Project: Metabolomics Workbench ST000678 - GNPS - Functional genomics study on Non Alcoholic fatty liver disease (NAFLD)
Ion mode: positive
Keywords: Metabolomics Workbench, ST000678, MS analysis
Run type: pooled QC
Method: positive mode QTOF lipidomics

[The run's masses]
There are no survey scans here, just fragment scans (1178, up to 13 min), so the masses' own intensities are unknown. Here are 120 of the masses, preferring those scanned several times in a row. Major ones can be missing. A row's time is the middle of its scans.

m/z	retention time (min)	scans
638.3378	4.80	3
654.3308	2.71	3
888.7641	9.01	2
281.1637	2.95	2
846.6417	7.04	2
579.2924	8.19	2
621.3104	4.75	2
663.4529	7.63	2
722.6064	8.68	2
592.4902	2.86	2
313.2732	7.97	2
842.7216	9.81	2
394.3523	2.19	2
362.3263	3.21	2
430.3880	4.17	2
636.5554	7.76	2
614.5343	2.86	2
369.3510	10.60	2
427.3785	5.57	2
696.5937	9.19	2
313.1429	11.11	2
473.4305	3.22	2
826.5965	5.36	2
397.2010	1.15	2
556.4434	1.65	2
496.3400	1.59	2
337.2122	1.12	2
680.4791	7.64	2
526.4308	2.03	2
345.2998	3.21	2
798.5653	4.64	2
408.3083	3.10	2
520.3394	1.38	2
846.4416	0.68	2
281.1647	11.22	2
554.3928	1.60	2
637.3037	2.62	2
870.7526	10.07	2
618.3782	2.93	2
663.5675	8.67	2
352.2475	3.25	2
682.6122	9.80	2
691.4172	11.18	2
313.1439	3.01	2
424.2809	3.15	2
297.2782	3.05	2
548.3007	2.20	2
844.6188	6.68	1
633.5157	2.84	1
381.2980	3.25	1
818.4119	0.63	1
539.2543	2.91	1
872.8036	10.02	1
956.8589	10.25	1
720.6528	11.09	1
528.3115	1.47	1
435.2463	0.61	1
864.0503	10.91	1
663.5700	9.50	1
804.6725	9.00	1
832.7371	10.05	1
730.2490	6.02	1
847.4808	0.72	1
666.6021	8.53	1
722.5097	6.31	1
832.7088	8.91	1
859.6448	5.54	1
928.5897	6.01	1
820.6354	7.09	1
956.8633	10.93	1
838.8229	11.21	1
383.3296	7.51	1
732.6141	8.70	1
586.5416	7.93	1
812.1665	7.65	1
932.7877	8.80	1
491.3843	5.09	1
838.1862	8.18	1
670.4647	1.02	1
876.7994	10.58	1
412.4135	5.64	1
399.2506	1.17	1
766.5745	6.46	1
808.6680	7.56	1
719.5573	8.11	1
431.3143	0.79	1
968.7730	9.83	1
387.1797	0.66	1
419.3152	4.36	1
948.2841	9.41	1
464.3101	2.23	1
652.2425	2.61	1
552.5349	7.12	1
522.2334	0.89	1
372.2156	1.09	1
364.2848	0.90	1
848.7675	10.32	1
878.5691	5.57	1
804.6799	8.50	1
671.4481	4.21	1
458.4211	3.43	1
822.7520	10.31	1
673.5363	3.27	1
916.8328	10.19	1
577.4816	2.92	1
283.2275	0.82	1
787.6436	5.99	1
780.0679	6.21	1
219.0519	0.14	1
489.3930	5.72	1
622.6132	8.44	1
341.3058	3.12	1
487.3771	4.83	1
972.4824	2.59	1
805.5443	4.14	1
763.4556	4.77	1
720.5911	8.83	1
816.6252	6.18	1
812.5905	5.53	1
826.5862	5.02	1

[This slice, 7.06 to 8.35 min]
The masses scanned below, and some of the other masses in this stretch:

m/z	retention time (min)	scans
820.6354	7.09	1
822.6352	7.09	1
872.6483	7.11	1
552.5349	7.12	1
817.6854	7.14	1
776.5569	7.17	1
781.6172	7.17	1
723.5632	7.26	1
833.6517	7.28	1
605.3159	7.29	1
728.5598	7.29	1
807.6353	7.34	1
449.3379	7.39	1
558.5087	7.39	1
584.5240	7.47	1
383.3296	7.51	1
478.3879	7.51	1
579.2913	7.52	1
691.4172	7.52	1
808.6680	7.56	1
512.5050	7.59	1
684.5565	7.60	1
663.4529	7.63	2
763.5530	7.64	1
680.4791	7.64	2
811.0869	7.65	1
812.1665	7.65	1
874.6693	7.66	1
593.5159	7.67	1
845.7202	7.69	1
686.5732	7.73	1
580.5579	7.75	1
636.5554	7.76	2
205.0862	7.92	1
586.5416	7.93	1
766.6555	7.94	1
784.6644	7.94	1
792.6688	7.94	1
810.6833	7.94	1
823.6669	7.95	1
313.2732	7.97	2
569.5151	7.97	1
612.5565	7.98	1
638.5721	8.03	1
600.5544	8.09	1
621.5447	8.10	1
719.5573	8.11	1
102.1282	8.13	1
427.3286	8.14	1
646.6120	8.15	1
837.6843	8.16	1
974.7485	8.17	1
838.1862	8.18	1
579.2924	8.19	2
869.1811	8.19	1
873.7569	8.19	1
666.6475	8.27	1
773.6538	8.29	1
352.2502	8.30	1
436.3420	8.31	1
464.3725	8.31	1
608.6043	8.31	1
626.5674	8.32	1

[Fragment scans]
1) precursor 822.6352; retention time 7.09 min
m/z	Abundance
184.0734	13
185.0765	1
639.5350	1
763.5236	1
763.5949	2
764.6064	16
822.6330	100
Level 3: PC O-40:5 | C48H88NO7P | [M+H]+. Sum composition; the individual chains are not resolved.
Peak formulas, by exact mass: m/z 184.0734 C5H15NO4P+; m/z 763.5949 C46H84O6P+ (C2H5NO lost); m/z 764.6064 C46H85O6P+•; m/z 822.6330 C48H89NO7P+ (precursor)

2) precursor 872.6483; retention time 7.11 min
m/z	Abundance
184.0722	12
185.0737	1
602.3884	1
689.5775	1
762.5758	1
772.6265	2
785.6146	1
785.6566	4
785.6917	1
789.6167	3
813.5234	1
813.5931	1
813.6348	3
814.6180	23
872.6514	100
ether phosphatidylcholine; PC O-44:8; C52H90NO7P; [M+H]+.
Peak formulas, by exact mass: m/z 184.0722 C5H15NO4P+; m/z 772.6265 C51H82NO4+; m/z 785.6566 C50H90O4P+ (C2HNO3 lost); m/z 789.6167 C48H86O6P+ (C4H5NO lost); m/z 813.6348 C50H88NO5P+•; m/z 814.6180 C50H87O6P+•; m/z 872.6514 C52H91NO7P+ (precursor)

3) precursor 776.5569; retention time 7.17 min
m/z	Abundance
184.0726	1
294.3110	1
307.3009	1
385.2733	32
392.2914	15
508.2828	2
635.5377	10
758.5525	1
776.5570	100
A weak lead: PE O-40:7, C45H78NO7P, [M+H]+.
Peak formulas, by exact mass: m/z 392.2914 C20H43NO4P+; m/z 508.2828 C27H43NO6P+; m/z 776.5570 C45H79NO7P+ (precursor)

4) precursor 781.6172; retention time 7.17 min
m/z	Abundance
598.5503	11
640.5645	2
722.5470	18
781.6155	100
Ion C43H87N2NaO6P+, likely [M+Na]+ of C43H87N2O6P; structure open. Likely class: Sphingolipids.
Peak formulas, by exact mass: m/z 722.5470 C40H78NNaO6P+ (C3H9N lost); m/z 781.6155 C43H87N2NaO6P+ (precursor)

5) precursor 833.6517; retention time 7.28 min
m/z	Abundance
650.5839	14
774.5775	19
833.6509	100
[M+Na]+ of SM 42:3;O2, C47H91N2O6P.
Peak formulas, by exact mass: m/z 774.5775 C44H82NNaO6P+ (C3H9N lost); m/z 833.6509 C47H91N2NaO6P+ (precursor)

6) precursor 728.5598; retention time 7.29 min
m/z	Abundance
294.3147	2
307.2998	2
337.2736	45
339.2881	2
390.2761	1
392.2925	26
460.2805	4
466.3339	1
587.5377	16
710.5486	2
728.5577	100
A weak lead: PE O-36:3, C41H78NO7P, [M+H]+.
Peak formulas, by exact mass: m/z 294.3147 C20H40N+; m/z 307.2998 C21H39O+; m/z 337.2736 C21H37O3+; m/z 339.2881 C21H39O3+; m/z 460.2805 C23H43NO6P+; m/z 587.5377 C39H71O3+; m/z 710.5486 C41H77NO6P+ (H2O lost); m/z 728.5577 C41H79NO7P+ (precursor)

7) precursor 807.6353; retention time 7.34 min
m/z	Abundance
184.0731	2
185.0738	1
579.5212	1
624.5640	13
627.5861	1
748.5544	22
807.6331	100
Composition C45H89N2NaO6P+; not identified further.

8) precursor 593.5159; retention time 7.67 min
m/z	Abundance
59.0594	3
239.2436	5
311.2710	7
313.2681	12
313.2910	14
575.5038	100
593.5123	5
Losses from the precursor: H2O to 575.5038. Tentative formulas, best first: C36H70N2O2P+, score 0.16.

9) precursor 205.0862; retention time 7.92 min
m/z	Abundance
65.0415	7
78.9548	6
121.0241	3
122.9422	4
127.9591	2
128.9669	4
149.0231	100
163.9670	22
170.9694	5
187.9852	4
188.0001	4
[M+H-H2O]+ of C12H14O4; probably Monobutyl phthalate, CCCCOC(=O)c1ccccc1C(=O)O or a near isomer. Likely class: Benzene and substituted derivatives.
Peak formulas, by exact mass: m/z 149.0231 C8H5O3+ (C4H8 lost)
Possible structures for C12H14O4 [M+H-H2O]+ (probability): Monobutyl phthalate, CCCCOC(=O)c1ccccc1C(=O)O: 0.39; none of these: 0.61

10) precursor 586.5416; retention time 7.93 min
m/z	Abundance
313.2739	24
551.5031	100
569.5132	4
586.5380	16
The fragments point to diacylglycerol: DG 16:0_16:0, C35H68O5, [M+NH4]+.
Peak formulas, by exact mass: m/z 313.2739 C19H37O3+; m/z 551.5031 C35H67O4+ (H2O + NH3 lost); m/z 586.5380 C35H72NO5+ (precursor)

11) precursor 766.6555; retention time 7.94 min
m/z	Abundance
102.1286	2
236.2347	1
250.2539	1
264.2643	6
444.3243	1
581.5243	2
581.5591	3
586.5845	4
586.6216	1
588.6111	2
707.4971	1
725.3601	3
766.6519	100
Ion formula probably C46H88NO7+.

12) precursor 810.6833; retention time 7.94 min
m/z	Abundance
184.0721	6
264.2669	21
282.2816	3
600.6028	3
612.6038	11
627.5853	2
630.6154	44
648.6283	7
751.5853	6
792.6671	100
A weak lead: HexCer 42:2;O2, C48H91NO8, [M+H]+.
Peak formulas, by exact mass: m/z 264.2669 C18H34N+; m/z 630.6154 C42H80NO2+; m/z 648.6283 C42H82NO3+; m/z 792.6671 C48H90NO7+ (H2O lost)

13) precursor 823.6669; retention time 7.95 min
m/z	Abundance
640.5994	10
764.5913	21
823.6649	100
[M+Na]+ of SM 41:1;O2, C46H93N2O6P.
Peak formulas, by exact mass: m/z 764.5913 C43H84NNaO6P+ (C3H9N lost); m/z 823.6649 C46H93N2NaO6P+ (precursor)

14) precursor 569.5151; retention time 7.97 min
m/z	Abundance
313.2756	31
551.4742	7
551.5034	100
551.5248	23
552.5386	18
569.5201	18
Comes out with scan 10, and together they fit one molecule, C35H68O5, as [M+NH4]+ there and [M+H]+ here. From this scan alone: Reads as inorganic or metal-containing ion.

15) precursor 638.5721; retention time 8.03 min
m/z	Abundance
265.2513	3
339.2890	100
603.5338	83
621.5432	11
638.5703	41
Lipid: DG 18:1_18:1 (C39H72O5, [M+NH4]+).
Peak formulas, by exact mass: m/z 339.2890 C21H39O3+; m/z 603.5338 C39H71O4+ (H2O + NH3 lost); m/z 621.5432 C39H73O5+ (NH3 lost); m/z 638.5703 C39H76NO5+ (precursor)

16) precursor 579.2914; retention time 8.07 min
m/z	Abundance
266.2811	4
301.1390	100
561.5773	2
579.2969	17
Ion formula probably C32H44NaO8+.
Peak formulas, by exact mass: m/z 301.1390 C16H22NaO4+; m/z 579.2969 C32H44NaO8+ (precursor)

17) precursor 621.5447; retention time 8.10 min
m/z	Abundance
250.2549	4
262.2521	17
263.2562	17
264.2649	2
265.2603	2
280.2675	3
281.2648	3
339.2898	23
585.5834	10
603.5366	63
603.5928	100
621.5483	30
Elutes with scan 15, and the two masses fit one molecule, C39H72O5, as [M+NH4]+ there and [M+H]+ here. That would make the ion C39H73O5+.

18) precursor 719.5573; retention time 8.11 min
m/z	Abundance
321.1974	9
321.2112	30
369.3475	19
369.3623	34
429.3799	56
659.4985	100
Ion formula probably C45H76NaO5+. This ion alone may not settle the call.

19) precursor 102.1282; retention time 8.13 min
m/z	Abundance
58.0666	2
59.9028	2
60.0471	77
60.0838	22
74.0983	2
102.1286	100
Ion formula probably C6H16N+.

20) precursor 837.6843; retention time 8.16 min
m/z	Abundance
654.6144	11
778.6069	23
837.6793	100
[M+Na]+ of SM 42:1;O2, C47H95N2O6P.
Peak formulas, by exact mass: m/z 778.6069 C44H86NNaO6P+ (C3H9N lost); m/z 837.6793 C47H95N2NaO6P+ (precursor)

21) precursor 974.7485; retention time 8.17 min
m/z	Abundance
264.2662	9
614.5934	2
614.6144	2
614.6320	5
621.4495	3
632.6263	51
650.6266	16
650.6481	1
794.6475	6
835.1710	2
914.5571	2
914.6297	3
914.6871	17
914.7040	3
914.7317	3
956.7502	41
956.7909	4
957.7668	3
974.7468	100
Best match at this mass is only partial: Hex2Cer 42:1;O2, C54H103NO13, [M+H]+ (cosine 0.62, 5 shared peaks).

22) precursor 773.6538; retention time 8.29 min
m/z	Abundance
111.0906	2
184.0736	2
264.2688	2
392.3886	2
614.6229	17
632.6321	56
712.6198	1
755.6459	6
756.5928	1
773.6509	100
A weak lead: PE-Cer 42:1;O2, C44H89N2O6P, [M+H]+.
Peak formulas, by exact mass: m/z 264.2688 C18H34N+; m/z 614.6229 C42H80NO+; m/z 632.6321 C42H82NO2+; m/z 755.6459 C44H88N2O5P+ (H2O lost); m/z 773.6509 C44H90N2O6P+ (precursor)

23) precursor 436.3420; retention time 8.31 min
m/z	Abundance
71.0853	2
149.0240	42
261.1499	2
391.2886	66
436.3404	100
Ion formula probably C26H46NO4+. This spectrum alone may not be enough to confirm it.

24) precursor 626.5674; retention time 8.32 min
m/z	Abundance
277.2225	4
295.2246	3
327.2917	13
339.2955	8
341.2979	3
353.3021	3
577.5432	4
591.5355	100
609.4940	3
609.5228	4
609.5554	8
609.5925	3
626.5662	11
Tentative formulas, best first: C38H76NO5+, score 0.19.

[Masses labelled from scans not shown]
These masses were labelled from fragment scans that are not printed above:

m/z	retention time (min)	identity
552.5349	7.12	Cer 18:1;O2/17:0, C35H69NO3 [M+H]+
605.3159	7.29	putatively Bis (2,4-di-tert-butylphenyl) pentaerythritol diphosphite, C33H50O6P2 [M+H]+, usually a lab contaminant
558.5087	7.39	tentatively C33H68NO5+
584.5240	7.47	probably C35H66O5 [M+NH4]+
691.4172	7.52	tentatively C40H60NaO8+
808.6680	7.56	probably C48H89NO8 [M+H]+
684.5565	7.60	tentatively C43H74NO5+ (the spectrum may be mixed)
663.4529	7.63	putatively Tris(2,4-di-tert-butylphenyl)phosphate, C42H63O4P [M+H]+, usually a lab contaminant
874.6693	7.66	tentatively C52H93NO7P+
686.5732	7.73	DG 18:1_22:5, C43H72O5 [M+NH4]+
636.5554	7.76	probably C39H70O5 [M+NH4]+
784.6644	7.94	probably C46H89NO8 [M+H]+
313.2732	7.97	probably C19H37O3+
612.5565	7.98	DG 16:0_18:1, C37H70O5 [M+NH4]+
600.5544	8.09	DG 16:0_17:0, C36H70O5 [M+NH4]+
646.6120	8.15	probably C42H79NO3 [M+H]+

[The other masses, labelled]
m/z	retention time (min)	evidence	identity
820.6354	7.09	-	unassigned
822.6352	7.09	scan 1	PC O-40:5, C48H88NO7P [M+H]+
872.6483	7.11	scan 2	PC O-44:8, C52H90NO7P [M+H]+
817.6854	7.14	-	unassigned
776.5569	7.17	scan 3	tentatively PE O-40:7, C45H78NO7P [M+H]+
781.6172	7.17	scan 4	probably C43H87N2O6P [M+Na]+
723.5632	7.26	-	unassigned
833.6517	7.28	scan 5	SM 42:3;O2, C47H91N2O6P [M+Na]+
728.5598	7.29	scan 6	tentatively PE O-36:3, C41H78NO7P [M+H]+
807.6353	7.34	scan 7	probably C45H89N2NaO6P+
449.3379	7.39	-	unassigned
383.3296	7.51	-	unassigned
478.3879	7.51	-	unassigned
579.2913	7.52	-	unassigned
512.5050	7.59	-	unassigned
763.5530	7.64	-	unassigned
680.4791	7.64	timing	probably [M+NH4]+ of the molecule that gives 663.4529 (putatively Tris(2,4-di-tert-butylphenyl)phosphate), usually a lab contaminant
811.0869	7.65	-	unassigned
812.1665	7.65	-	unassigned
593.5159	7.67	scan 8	unassigned
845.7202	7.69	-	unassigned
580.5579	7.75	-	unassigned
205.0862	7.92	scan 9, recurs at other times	likely Monobutyl phthalate or an isomer, C12H14O4 [M+H-H2O]+, usually a lab contaminant (perhaps background, or a peak's tail)
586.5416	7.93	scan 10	DG 16:0_16:0, C35H68O5 [M+NH4]+
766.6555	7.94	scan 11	tentatively C46H88NO7+
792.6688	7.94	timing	probably [M+H-H2O]+ of the molecule that gives 810.6833 (tentatively HexCer 42:2;O2)
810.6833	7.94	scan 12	tentatively HexCer 42:2;O2, C48H91NO8 [M+H]+
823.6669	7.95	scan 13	SM 41:1;O2, C46H93N2O6P [M+Na]+
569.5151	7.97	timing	probably [M+H]+ of the molecule that gives 586.5416 (DG 16:0_16:0)
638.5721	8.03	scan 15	DG 18:1_18:1, C39H72O5 [M+NH4]+
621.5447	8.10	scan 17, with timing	probably [M+H]+ of the molecule that gives 638.5721 (DG 18:1_18:1)
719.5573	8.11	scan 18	tentatively C45H76NaO5+
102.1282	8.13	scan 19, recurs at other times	tentatively C6H16N+ (perhaps background, or a peak's tail)
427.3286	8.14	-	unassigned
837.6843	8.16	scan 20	SM 42:1;O2, C47H95N2O6P [M+Na]+
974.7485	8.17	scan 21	unassigned
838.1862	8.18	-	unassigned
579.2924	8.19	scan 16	tentatively C32H44NaO8+
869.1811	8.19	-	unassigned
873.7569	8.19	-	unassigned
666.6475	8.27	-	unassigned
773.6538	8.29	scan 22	tentatively PE-Cer 42:1;O2, C44H89N2O6P [M+H]+
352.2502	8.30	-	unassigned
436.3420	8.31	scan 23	tentatively C26H46NO4+
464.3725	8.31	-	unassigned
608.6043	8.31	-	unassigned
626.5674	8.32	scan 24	unassigned

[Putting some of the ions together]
- At 7.63 min, 2 masses probably come from one molecule, putatively Tris(2,4-di-tert-butylphenyl)phosphate (C42H63O4P), usually a lab contaminant: 663.4529 [M+H]+ and 680.4791 [M+NH4]+.
- At 7.93 min, 2 masses probably come from one molecule, DG 16:0_16:0 (C35H68O5): 586.5416 [M+NH4]+ and 569.5151 [M+H]+.
- At 7.94 min, 2 masses probably come from one molecule, tentatively HexCer 42:2;O2 (C48H91NO8): 810.6833 [M+H]+ and 792.6688 [M+H-H2O]+.
- At 8.03 min, 2 masses probably come from one molecule, DG 18:1_18:1 (C39H72O5): 638.5721 [M+NH4]+ and 621.5447 [M+H]+.